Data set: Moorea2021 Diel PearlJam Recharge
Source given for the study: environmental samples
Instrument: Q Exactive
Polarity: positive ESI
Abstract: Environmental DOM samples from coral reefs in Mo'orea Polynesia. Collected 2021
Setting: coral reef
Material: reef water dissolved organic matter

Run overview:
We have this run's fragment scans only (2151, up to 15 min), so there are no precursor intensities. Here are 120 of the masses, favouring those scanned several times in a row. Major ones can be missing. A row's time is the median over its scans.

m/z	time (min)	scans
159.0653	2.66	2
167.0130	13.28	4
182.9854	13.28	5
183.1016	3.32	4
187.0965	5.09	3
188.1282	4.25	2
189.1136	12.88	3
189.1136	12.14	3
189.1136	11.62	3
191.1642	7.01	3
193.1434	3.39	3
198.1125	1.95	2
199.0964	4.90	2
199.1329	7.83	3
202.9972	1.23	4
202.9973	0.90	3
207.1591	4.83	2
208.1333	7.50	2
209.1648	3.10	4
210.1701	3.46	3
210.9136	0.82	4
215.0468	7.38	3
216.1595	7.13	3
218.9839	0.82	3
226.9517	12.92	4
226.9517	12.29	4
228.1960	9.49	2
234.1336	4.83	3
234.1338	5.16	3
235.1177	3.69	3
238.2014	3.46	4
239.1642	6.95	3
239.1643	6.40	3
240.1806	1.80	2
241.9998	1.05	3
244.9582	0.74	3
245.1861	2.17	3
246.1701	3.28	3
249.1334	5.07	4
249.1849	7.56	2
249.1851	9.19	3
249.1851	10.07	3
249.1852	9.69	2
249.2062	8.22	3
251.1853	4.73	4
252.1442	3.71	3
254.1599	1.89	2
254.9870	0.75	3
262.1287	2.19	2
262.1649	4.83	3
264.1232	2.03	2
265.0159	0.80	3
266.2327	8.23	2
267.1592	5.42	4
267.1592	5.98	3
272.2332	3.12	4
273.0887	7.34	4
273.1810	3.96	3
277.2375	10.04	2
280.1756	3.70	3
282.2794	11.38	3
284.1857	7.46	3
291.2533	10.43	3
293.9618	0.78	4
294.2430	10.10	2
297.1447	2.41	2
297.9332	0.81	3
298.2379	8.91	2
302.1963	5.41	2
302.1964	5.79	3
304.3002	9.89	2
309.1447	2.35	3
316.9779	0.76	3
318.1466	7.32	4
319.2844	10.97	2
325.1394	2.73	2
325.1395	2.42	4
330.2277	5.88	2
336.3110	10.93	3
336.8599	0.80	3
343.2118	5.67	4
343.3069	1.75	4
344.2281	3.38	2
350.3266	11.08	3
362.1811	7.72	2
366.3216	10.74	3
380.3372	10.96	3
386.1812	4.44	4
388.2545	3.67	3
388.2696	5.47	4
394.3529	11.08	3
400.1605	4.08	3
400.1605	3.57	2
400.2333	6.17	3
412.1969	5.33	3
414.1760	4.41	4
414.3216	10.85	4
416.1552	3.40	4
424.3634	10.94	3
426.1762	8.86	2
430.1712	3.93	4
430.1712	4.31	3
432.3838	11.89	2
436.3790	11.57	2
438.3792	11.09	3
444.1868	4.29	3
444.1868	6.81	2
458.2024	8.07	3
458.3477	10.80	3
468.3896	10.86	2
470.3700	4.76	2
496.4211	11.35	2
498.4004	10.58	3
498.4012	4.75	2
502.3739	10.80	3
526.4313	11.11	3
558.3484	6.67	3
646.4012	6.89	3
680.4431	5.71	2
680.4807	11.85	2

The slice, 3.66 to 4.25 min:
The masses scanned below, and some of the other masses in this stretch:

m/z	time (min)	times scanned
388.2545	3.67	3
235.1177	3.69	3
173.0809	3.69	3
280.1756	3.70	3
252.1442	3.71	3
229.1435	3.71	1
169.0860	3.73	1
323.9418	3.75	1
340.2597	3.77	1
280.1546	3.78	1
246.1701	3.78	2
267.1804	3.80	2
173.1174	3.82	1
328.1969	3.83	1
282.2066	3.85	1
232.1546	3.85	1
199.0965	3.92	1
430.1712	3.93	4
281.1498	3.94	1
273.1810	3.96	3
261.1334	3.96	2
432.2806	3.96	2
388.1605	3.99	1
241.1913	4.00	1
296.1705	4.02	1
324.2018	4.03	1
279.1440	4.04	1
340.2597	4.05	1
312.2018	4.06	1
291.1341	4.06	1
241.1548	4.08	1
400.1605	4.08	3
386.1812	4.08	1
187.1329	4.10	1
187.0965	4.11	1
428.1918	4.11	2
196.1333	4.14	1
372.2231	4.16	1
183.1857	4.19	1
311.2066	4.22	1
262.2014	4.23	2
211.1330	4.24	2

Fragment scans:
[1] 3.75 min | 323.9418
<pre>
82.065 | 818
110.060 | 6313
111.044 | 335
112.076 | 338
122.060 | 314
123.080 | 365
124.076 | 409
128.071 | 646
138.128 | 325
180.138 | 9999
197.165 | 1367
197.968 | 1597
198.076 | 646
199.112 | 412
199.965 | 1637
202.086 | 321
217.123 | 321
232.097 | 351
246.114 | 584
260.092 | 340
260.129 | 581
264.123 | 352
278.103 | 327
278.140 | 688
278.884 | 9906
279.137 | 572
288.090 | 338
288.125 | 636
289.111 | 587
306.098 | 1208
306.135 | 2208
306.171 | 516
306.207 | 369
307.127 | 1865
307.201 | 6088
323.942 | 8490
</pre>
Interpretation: Mass differences fit C2H7N to 278.884. Small ions: 110.060 C6H8NO+, 82.065 C5H8N+.

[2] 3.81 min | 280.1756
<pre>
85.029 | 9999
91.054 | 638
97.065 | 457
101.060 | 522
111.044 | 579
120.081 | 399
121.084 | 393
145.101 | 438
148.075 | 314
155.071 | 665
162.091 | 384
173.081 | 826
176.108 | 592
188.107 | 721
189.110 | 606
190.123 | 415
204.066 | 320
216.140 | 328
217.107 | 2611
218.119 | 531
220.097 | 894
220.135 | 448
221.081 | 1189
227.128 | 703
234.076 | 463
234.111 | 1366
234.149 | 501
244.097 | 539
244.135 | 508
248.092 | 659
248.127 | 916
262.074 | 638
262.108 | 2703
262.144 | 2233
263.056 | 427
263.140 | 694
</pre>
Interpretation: Ion C12H26NO6+, likely [M+NH4]+ of C12H22O6; structure open. This scan alone may not settle the call. Confidence 0.92.
Peaks:
- 227.128 = C12H19O4+ (loss of 2 H2O + NH3)
- 217.107 = C10H17O5+
- 190.123 = C12H16NO+
- 176.108 = C11H14NO+
- 145.101 = C11H13+
- 111.044 = C6H7O2+
- 101.060 = C5H9O2+
- 97.065 = C6H9O+
- 91.054 = C7H7+
- 85.029 = C4H5O2+

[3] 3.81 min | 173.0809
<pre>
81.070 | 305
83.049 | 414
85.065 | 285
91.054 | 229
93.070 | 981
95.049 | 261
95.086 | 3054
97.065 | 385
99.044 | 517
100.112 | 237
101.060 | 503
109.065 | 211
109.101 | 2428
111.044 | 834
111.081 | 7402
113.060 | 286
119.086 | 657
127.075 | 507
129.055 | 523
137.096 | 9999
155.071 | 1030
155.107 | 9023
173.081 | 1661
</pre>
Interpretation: Ion formula C8H13O4+; adduct and structure open. May be an in-source fragment. Some main peaks are unassigned, so the spectrum may be mixed.

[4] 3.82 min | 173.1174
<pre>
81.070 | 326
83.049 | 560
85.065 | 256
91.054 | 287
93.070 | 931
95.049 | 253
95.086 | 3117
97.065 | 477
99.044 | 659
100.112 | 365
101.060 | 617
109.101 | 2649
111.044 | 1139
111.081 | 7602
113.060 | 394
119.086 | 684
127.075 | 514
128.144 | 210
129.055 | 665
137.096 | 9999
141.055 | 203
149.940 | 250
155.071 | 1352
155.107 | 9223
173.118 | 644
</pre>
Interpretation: Ion C9H17O3+, likely [M+H]+ of C9H16O3; structure open. Confidence 0.83.
Peaks:
- 173.118 = precursor
- 155.107 = C9H15O2+ (loss of H2O)
- 137.096 = C9H13O+ (loss of 2 H2O)
- 129.055 = C6H9O3+ (loss of C3H8)
- 127.075 = C7H11O2+ (loss of C2H6O)
- 119.086 = C9H11+ (loss of 3 H2O)
- 111.081 = C7H11O+ (loss of C2H6O2)
- 111.044 = C6H7O2+
- 109.101 = C8H13+ (loss of CH2O2 + H2O)
- 101.060 = C5H9O2+ (loss of C4H8O)
- 99.044 = C5H7O2+ (loss of C4H10O)
- 97.065 = C6H9O+ (loss of C3H8O2)
- 95.086 = C7H11+ (loss of C2H6O3)
- 93.070 = C7H9+
- 83.049 = C5H7O+ (loss of C4H10O2)

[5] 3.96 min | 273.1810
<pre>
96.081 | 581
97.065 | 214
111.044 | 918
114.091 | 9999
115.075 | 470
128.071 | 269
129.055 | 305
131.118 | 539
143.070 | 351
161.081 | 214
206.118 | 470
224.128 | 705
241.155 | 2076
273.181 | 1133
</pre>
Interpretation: Ion C13H25N2O4+, likely [M+H]+ of C13H24N2O4; structure open. Confidence 0.99.
Peaks:
- 273.181 = precursor
- 241.155 = C12H21N2O3+ (loss of CH4O)
- 224.128 = C12H18NO3+
- 206.118 = C12H16NO2+
- 131.118 = C6H15N2O+
- 115.075 = C6H11O2+
- 114.091 = C6H12NO+
- 111.044 = C6H7O2+
- 96.081 = C6H10N+
Structure candidates for C13H24N2O4 [M+H]+, most likely first:
- NC(=O)CCCCCNC(=O)CCCCCC(=O)O (in silico) 7%
- COC(=O)CCCCC(=O)NCCCCCC(N)=O (in silico) 5%
- none of these 88%

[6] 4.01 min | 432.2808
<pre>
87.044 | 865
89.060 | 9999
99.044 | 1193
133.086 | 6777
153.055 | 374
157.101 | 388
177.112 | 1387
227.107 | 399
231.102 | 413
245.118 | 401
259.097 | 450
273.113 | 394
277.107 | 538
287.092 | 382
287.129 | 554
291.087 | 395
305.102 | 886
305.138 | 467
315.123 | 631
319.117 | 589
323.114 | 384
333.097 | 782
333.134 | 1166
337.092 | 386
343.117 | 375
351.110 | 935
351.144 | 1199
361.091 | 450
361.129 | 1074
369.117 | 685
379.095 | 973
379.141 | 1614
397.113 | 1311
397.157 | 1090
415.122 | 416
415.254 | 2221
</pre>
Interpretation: Likely Nonaethylene glycol, OCCOCCOCCOCCOCCOCCOCCOCCOCCO or a close isomer (C18H38O10, [M+NH4]+). Confidence 0.84.
Peaks:
- 415.254 = C18H39O10+ (loss of NH3)
- 231.102 = C14H15O3+
- 177.112 = C8H17O4+
- 133.086 = C6H13O3+
- 99.044 = C5H7O2+
- 89.060 = C4H9O2+
- 87.044 = C4H7O2+
Structure candidates for C18H38O10 [M+NH4]+, most likely first:
- Nonaethylene glycol, OCCOCCOCCOCCOCCOCCOCCOCCOCCO 46%
- none of these 54%

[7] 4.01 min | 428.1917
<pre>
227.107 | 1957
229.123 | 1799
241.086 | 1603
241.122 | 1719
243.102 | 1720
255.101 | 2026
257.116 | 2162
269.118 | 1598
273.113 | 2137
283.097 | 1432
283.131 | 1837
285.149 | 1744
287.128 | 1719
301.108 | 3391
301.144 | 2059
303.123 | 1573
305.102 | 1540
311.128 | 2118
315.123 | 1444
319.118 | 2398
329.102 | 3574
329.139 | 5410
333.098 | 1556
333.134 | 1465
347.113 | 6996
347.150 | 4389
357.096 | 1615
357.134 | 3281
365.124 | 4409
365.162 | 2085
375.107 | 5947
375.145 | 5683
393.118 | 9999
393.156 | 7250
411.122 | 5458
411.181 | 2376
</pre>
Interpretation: Ion C20H30NO9+, likely [M+NH4]+ of C20H26O9; structure open. Confidence 0.96.
Peaks:
- 375.145 = C20H23O7+ (loss of 2 H2O + NH3)
- 365.124 = C18H21O8+
- 357.134 = C20H21O6+
- 347.150 = C19H23O6+
- 347.113 = C18H19O7+
- 333.134 = C18H21O6+
- 333.098 = C17H17O7+
- 329.139 = C19H21O5+
- 329.102 = C18H17O6+
- 319.118 = C17H19O6+
- 315.123 = C18H19O5+
- 311.128 = C19H19O4+
- 303.123 = C17H19O5+
- 301.144 = C18H21O4+
- 301.108 = C17H17O5+
- 287.128 = C17H19O4+
- 285.149 = C18H21O3+
- 283.097 = C17H15O4+
- 269.118 = C17H17O3+
- 229.123 = C15H17O2+
- 227.107 = C15H15O2+

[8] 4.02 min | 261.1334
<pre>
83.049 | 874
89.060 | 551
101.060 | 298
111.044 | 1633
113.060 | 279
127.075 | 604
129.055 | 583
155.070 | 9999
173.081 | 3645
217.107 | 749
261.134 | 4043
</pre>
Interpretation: Probably not a sample metabolite as such: magnesium adduct ion, MgC12H19N3O2+. Confidence 0.65.

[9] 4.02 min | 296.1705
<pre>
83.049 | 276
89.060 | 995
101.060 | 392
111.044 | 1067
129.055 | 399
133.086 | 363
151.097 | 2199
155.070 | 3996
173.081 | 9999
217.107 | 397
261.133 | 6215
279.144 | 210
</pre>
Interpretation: Ion formula C12H26NO7+; adduct and structure open. Confidence 0.99.
Peaks:
- 261.133 = C12H21O6+ (loss of H2O + NH3)
- 155.070 = C8H11O3+
- 151.097 = C6H15O4+
- 111.044 = C6H7O2+
- 89.060 = C4H9O2+

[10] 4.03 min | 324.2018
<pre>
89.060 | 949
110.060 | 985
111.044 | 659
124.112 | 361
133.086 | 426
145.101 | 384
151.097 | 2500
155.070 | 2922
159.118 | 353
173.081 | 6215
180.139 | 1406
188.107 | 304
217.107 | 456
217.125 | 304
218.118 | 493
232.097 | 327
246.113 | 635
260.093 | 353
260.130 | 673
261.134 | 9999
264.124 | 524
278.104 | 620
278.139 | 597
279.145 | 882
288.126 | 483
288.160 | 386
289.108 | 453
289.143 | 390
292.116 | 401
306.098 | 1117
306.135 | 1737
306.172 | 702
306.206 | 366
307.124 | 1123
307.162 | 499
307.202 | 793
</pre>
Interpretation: [M+NH4]+ of C14H26O7; a weak lead is 6-[2-[2-(2-ethoxyethoxy)ethoxy]ethoxy]-6-oxohexanoic acid, CCOCCOCCOCCOC(=O)CCCCC(=O)O or something close to it. Confidence 0.50.
Peaks:
- 261.134 = C12H21O6+
- 180.139 = C11H18NO+
- 173.081 = C8H13O4+
- 155.070 = C8H11O3+
- 151.097 = C6H15O4+
- 133.086 = C6H13O3+
- 111.044 = C6H7O2+
- 89.060 = C4H9O2+

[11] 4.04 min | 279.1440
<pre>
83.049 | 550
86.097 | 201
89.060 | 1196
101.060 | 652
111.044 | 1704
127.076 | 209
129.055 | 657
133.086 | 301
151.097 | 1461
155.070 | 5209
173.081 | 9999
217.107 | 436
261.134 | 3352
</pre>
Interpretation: [M+H]+ of C12H22O7; a weak lead is O=C(CCCCC(=O)OCCOCCO)OCCO or something close to it. Confidence 0.52.
Peaks:
- 261.134 = C12H21O6+ (loss of H2O)
- 217.107 = C10H17O5+ (loss of C2H6O2)
- 173.081 = C8H13O4+
- 151.097 = C6H15O4+
- 129.055 = C6H9O3+
- 111.044 = C6H7O2+
- 101.060 = C5H9O2+
- 89.060 = C4H9O2+
- 83.049 = C5H7O+
Structure candidates for C12H22O7 [M+H]+, most likely first:
- O=C(CCCCC(=O)OCCOCCO)OCCO 27%
- 6-[2-[2-(2-hydroxyethoxy)ethoxy]ethoxy]-6-oxohexanoic acid, O=C(O)CCCCC(=O)OCCOCCOCCO 3%
- none of these 70%

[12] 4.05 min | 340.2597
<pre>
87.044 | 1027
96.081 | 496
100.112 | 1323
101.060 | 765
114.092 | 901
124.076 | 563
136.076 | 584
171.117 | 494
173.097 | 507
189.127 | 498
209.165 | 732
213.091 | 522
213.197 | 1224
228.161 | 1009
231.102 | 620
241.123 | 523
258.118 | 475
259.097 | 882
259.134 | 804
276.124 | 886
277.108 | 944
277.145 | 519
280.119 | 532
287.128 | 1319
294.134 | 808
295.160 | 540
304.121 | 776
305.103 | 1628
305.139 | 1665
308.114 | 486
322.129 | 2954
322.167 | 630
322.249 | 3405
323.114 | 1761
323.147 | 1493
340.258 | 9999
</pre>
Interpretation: Ion formula C18H34N3O3+; adduct and structure open. This scan alone may not settle the call.

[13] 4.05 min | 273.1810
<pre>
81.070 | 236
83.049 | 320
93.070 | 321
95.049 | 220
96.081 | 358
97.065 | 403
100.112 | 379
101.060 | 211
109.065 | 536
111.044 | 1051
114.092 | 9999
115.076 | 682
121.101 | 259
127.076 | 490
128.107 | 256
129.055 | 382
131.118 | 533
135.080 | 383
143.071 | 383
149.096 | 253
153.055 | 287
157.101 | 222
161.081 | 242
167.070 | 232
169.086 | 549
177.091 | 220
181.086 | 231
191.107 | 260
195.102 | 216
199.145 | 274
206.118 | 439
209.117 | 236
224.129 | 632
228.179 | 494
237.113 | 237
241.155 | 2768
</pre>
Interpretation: Ion C13H25N2O4+, likely [M+H]+ of C13H24N2O4; structure open. Confidence 0.96.
Peaks:
- 241.155 = C12H21N2O3+ (loss of CH4O)
- 224.129 = C12H18NO3+
- 206.118 = C12H16NO2+
- 169.086 = C9H13O3+
- 131.118 = C6H15N2O+
- 127.076 = C7H11O2+
- 115.076 = C6H11O2+
- 114.092 = C6H12NO+
- 111.044 = C6H7O2+
- 109.065 = C7H9O+
- 97.065 = C6H9O+
Structure candidates for C13H24N2O4 [M+H]+, most likely first:
- NC(=O)CCCCCNC(=O)CCCCCC(=O)O (in silico) 7%
- COC(=O)CCCCC(=O)NCCCCCC(N)=O (in silico) 5%
- none of these 88%

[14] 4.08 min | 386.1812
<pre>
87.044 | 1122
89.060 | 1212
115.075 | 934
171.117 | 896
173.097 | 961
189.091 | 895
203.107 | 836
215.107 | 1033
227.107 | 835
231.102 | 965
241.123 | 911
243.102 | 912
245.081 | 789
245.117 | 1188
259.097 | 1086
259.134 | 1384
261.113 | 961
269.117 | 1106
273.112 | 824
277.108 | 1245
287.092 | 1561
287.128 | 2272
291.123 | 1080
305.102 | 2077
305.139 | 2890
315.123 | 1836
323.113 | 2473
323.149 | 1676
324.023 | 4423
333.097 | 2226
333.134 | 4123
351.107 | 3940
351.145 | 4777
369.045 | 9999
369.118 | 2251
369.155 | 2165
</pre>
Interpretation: Ion C18H28NO8+, likely [M+NH4]+ of C18H24O8; structure open. Confidence 0.94.
Peaks:
- 369.155 = C18H25O8+ (loss of NH3)
- 351.145 = C18H23O7+ (loss of H2O + NH3)
- 333.134 = C18H21O6+ (loss of 2 H2O + NH3)
- 323.149 = C17H23O6+ (loss of CH5NO2)
- 323.113 = C16H19O7+
- 315.123 = C18H19O5+
- 305.139 = C17H21O5+
- 305.102 = C16H17O6+
- 291.123 = C16H19O5+
- 287.128 = C17H19O4+
- 287.092 = C16H15O5+
- 277.108 = C15H17O5+
- 273.112 = C16H17O4+
- 269.117 = C17H17O3+
- 261.113 = C15H17O4+
- 259.134 = C16H19O3+
- 259.097 = C15H15O4+
- 245.117 = C15H17O3+
- 243.102 = C15H15O3+
- 241.123 = C16H17O2+
- 227.107 = C15H15O2+
- 203.107 = C13H15O2+
- 189.091 = C12H13O2+
- 173.097 = C12H13O+
- 171.117 = C13H15+
- 115.075 = C6H11O2+
- 89.060 = C4H9O2+
- 87.044 = C4H7O2+

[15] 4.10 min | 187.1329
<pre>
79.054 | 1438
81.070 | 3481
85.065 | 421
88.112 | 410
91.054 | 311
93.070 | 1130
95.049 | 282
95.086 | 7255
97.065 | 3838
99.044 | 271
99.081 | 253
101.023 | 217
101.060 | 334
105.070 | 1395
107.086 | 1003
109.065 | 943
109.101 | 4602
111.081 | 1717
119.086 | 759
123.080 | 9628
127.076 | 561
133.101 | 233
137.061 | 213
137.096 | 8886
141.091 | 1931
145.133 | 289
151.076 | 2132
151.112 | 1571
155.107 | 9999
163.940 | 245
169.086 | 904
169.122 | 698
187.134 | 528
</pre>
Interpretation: Ion formula C10H19O3+; adduct and structure open. Confidence 1.00.
Peaks:
- 187.134 = precursor
- 169.122 = C10H17O2+ (loss of H2O)
- 155.107 = C9H15O2+ (loss of CH4O)
- 151.112 = C10H15O+ (loss of 2 H2O)
- 141.091 = C8H13O2+ (loss of C2H6O)
- 137.096 = C9H13O+
- 127.076 = C7H11O2+ (loss of C3H8O)
- 123.080 = C8H11O+
- 119.086 = C9H11+
- 111.081 = C7H11O+ (loss of C3H8O2)
- 109.101 = C8H13+ (loss of C2H6O3)
- 109.065 = C7H9O+
- 107.086 = C8H11+
- 105.070 = C8H9+
- 97.065 = C6H9O+ (loss of C4H10O2)
- 95.086 = C7H11+ (loss of C3H8O3)
- 93.070 = C7H9+
- 85.065 = C5H9O+
- 81.070 = C6H9+
- 79.054 = C6H7+

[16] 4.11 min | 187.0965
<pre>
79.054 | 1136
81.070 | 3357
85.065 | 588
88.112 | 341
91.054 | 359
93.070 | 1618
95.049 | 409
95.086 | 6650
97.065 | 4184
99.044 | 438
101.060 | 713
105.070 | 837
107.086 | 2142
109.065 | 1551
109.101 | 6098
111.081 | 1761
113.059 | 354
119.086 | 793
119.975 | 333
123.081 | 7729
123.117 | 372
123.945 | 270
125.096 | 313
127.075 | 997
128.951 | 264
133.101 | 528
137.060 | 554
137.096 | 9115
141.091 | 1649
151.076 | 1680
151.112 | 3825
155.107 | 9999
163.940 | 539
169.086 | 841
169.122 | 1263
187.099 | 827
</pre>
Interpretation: Ion formula C9H15O4+; adduct and structure open. Confidence 0.99.
Peaks:
- 169.086 = C9H13O3+ (loss of H2O)
- 151.076 = C9H11O2+ (loss of 2 H2O)
- 141.091 = C8H13O2+ (loss of CH2O2)
- 137.060 = C8H9O2+
- 127.075 = C7H11O2+ (loss of C2H4O2)
- 123.081 = C8H11O+ (loss of CH2O2 + H2O)
- 111.081 = C7H11O+ (loss of C2H4O3)
- 109.101 = C8H13+ (loss of CH2O4)
- 109.065 = C7H9O+ (loss of C2H6O3)
- 107.086 = C8H11+ (loss of CH4O4)
- 105.070 = C8H9+
- 101.060 = C5H9O2+ (loss of C4H6O2)
- 99.044 = C5H7O2+ (loss of C4H8O2)
- 97.065 = C6H9O+ (loss of C3H6O3)
- 95.086 = C7H11+ (loss of C2H4O4)
- 95.049 = C6H7O+ (loss of C3H8O3)
- 93.070 = C7H9+ (loss of C2H6O4)
- 85.065 = C5H9O+
- 81.070 = C6H9+
- 79.054 = C6H7+

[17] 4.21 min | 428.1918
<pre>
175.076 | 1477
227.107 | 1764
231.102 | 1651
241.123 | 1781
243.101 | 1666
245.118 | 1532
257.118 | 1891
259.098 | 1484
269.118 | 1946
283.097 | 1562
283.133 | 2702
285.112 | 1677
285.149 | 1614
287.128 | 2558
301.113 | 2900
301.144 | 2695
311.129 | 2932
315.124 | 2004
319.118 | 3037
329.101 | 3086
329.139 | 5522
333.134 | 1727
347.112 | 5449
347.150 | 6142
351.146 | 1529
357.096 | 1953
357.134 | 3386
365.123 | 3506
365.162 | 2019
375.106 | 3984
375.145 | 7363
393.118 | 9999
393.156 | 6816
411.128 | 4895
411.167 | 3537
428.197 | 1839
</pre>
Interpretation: Ion C20H30NO9+, likely [M+NH4]+ of C20H26O9; structure open. Confidence 0.97.
Peaks:
- 375.145 = C20H23O7+ (loss of 2 H2O + NH3)
- 365.123 = C18H21O8+
- 357.134 = C20H21O6+
- 347.150 = C19H23O6+
- 347.112 = C18H19O7+
- 333.134 = C18H21O6+
- 329.139 = C19H21O5+
- 329.101 = C18H17O6+
- 319.118 = C17H19O6+
- 315.124 = C18H19O5+
- 311.129 = C19H19O4+
- 301.144 = C18H21O4+
- 287.128 = C17H19O4+
- 285.149 = C18H21O3+
- 285.112 = C17H17O4+
- 283.133 = C18H19O3+
- 283.097 = C17H15O4+
- 269.118 = C17H17O3+
- 245.118 = C15H17O3+
- 231.102 = C14H15O3+
- 227.107 = C15H15O2+
- 175.076 = C11H11O2+

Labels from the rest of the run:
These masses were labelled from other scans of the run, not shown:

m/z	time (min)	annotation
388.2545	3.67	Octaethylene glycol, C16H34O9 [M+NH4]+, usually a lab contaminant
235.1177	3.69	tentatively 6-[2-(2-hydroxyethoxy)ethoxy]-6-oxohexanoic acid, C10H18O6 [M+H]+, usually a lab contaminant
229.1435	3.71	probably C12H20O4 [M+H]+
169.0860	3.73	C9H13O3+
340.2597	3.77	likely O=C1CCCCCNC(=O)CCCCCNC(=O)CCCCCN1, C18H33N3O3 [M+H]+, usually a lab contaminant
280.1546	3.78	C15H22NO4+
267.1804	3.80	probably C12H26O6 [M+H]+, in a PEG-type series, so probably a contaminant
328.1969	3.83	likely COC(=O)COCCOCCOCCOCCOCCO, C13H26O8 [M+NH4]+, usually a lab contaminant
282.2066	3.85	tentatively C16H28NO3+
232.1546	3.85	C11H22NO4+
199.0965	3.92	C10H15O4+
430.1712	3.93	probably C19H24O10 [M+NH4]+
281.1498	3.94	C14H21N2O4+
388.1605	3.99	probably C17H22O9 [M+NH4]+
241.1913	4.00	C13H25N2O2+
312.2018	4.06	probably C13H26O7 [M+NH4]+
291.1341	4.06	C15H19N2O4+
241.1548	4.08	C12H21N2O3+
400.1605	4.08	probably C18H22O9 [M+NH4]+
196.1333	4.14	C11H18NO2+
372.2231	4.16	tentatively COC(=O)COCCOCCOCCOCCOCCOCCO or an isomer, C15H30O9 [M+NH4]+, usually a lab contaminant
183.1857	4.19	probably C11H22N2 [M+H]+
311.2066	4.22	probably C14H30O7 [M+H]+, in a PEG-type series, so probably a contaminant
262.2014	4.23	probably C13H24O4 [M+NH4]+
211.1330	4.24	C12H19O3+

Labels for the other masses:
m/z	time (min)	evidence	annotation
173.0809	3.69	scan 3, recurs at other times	probably C8H13O4+ (the spectrum may be mixed) (perhaps background, or a peak's tail)
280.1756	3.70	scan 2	probably C12H22O6 [M+NH4]+
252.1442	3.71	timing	probably [M+NH4]+ of the molecule that gives 235.1177 (C10H18O6), usually a lab contaminant
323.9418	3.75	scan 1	unknown
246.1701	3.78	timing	probably [M+NH4]+ of the molecule that gives 229.1435 (C12H20O4)
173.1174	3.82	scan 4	probably C9H16O3 [M+H]+
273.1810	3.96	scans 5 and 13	probably C13H24N2O4 [M+H]+
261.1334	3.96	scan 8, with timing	probably [M+H-H2O]+ of the molecule that gives 279.1440 (tentatively O=C(CCCCC(=O)OCCOCCO)OCCO or an isomer), usually a lab contaminant
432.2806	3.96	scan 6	likely Nonaethylene glycol or an isomer, C18H38O10 [M+NH4]+, usually a lab contaminant
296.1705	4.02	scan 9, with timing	probably [M+NH4]+ of the molecule that gives 279.1440 (tentatively O=C(CCCCC(=O)OCCOCCO)OCCO or an isomer), usually a lab contaminant
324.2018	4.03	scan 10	tentatively 6-[2-[2-(2-ethoxyethoxy)ethoxy]ethoxy]-6-oxohexanoic acid or an isomer, C14H26O7 [M+NH4]+, usually a lab contaminant
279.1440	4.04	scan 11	tentatively O=C(CCCCC(=O)OCCOCCO)OCCO or an isomer, C12H22O7 [M+H]+, usually a lab contaminant
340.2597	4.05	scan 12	probably C18H34N3O3+
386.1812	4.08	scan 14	probably C18H24O8 [M+NH4]+
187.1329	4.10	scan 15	C10H19O3+
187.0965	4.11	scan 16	C9H15O4+
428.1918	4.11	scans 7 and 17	probably C20H26O9 [M+NH4]+

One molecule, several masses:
- At 3.69 min, 2 masses probably come from one molecule, tentatively 6-[2-(2-hydroxyethoxy)ethoxy]-6-oxohexanoic acid (C10H18O6), usually a lab contaminant: 235.1177 [M+H]+ and 252.1442 [M+NH4]+.
- At 3.71 min, 2 masses probably come from one molecule, C12H20O4: 229.1435 [M+H]+ and 246.1701 [M+NH4]+.
- At 4.04 min, 3 masses probably come from one molecule, tentatively O=C(CCCCC(=O)OCCOCCO)OCCO or an isomer (C12H22O7), usually a lab contaminant: 279.1440 [M+H]+, 296.1705 [M+NH4]+ and 261.1334 [M+H-H2O]+.